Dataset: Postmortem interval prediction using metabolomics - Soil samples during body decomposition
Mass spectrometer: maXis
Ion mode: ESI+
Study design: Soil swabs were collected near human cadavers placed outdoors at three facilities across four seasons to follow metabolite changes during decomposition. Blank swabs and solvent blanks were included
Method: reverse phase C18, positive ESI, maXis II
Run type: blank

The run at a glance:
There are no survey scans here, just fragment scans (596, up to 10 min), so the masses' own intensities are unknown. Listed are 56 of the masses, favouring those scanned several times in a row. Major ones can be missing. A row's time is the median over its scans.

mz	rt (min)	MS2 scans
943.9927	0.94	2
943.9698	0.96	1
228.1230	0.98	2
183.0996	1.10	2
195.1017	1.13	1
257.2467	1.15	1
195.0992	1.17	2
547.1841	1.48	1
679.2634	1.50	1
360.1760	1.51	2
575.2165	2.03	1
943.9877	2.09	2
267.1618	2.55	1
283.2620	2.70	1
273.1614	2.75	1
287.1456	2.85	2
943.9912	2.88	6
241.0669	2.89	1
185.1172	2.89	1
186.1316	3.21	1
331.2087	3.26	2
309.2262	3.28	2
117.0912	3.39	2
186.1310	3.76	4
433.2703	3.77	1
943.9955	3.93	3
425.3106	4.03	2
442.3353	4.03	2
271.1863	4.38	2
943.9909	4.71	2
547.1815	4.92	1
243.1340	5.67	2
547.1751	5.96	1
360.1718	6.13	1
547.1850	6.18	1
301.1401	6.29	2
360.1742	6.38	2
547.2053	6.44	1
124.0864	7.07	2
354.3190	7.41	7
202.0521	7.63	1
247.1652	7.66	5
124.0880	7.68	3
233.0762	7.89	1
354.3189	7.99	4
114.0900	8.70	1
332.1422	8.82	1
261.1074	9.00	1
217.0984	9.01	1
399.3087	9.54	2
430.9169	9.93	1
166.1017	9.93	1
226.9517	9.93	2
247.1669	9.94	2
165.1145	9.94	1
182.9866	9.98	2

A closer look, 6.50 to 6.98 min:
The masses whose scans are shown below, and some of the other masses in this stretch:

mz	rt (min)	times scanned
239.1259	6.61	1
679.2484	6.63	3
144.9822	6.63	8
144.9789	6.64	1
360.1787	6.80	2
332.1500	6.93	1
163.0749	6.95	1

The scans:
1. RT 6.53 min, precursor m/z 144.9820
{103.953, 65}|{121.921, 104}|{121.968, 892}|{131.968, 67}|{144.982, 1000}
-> Probably not a sample metabolite as such: chromium adduct ion, CrC2H7NO3+. (p = 0.86)

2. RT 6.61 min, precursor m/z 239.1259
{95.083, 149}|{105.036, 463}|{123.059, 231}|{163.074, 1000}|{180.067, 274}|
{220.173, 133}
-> The ion is C13H19O4+. This scan alone may not settle the call.

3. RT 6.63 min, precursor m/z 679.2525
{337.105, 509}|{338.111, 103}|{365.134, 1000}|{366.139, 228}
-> Ranked ion formulas (unconfirmed): C40H39O10+ 0.33; C33H43O15+ 0.19.

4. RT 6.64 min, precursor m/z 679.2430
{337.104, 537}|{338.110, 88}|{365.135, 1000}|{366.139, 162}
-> Ranked ion formulas (unconfirmed): C29H43O18+ 0.34.

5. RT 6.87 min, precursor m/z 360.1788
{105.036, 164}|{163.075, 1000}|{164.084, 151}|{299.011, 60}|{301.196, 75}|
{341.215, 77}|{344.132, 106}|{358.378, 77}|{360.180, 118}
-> [M+NH4]+ of C20H22O5; a weak lead is Di(propylene glycol) dibenzoate, CC(COCC(C)OC(=O)c1ccccc1)OC(=O)c1ccccc1 or something close to it. This scan alone may not settle the call. (p = 0.60).
Structure candidates for C20H22O5 [M+NH4]+, most likely first: Di(propylene glycol) dibenzoate, CC(COCC(C)OC(=O)c1ccccc1)OC(=O)c1ccccc1 (0.26); 2-(2-benzoyloxypropoxy)propyl benzoate, CC(COC(=O)c1ccccc1)OCC(C)OC(=O)c1ccccc1 (0.09); 2-(1-benzoyloxypropan-2-yloxy)propyl benzoate, CC(COC(=O)c1ccccc1)OC(C)COC(=O)c1ccccc1 (0.08); 3-(3-benzoyloxypropoxy)propyl benzoate, O=C(OCCCOCCCOC(=O)c1ccccc1)c1ccccc1 (0.06); none of these (0.51)
Fragment ions: 360.180 = C20H26NO5+ (precursor); 163.075 = C10H11O2+ (loss of C10H15NO3)

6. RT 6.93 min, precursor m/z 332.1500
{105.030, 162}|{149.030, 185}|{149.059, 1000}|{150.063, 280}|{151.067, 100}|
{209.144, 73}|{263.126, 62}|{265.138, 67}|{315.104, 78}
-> The ion is C18H22NO5+. This scan alone may not settle the call. (p = 0.96).
Fragment ions: 263.126 = C15H19O4+ (loss of C3H3NO); 149.059 = C9H9O2+ (loss of C9H13NO3)

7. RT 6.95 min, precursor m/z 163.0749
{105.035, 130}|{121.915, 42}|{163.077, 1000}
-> The ion is C10H11O2+. This scan alone may not settle the call. (p = 0.98).
Structure candidates for C10H10O2 [M+H]+, most likely first: Benzoylacetone, CC(=O)CC(=O)c1ccccc1 (0.37); Allyl benzoate, C=CCOC(=O)c1ccccc1 (0.16); none of these (0.47)
Fragment ions: 163.077 = C10H11O2+ (precursor); 105.035 = C7H5O+ (loss of C3H6O)

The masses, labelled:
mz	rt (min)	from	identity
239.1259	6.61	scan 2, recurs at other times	probably C13H19O4+ (perhaps background, or a peak's tail)
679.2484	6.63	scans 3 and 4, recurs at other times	unassigned (perhaps background, or a peak's tail)
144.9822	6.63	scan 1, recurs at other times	probably a chromium adduct ion (perhaps background, or a peak's tail)
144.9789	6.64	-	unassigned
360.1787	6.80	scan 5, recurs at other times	tentatively Di(propylene glycol) dibenzoate or an isomer, C20H22O5 [M+NH4]+, usually a lab contaminant (perhaps background, or a peak's tail)
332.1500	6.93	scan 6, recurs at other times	probably C18H22NO5+ (perhaps background, or a peak's tail)
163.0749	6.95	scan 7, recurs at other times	probably C10H11O2+ (perhaps background, or a peak's tail)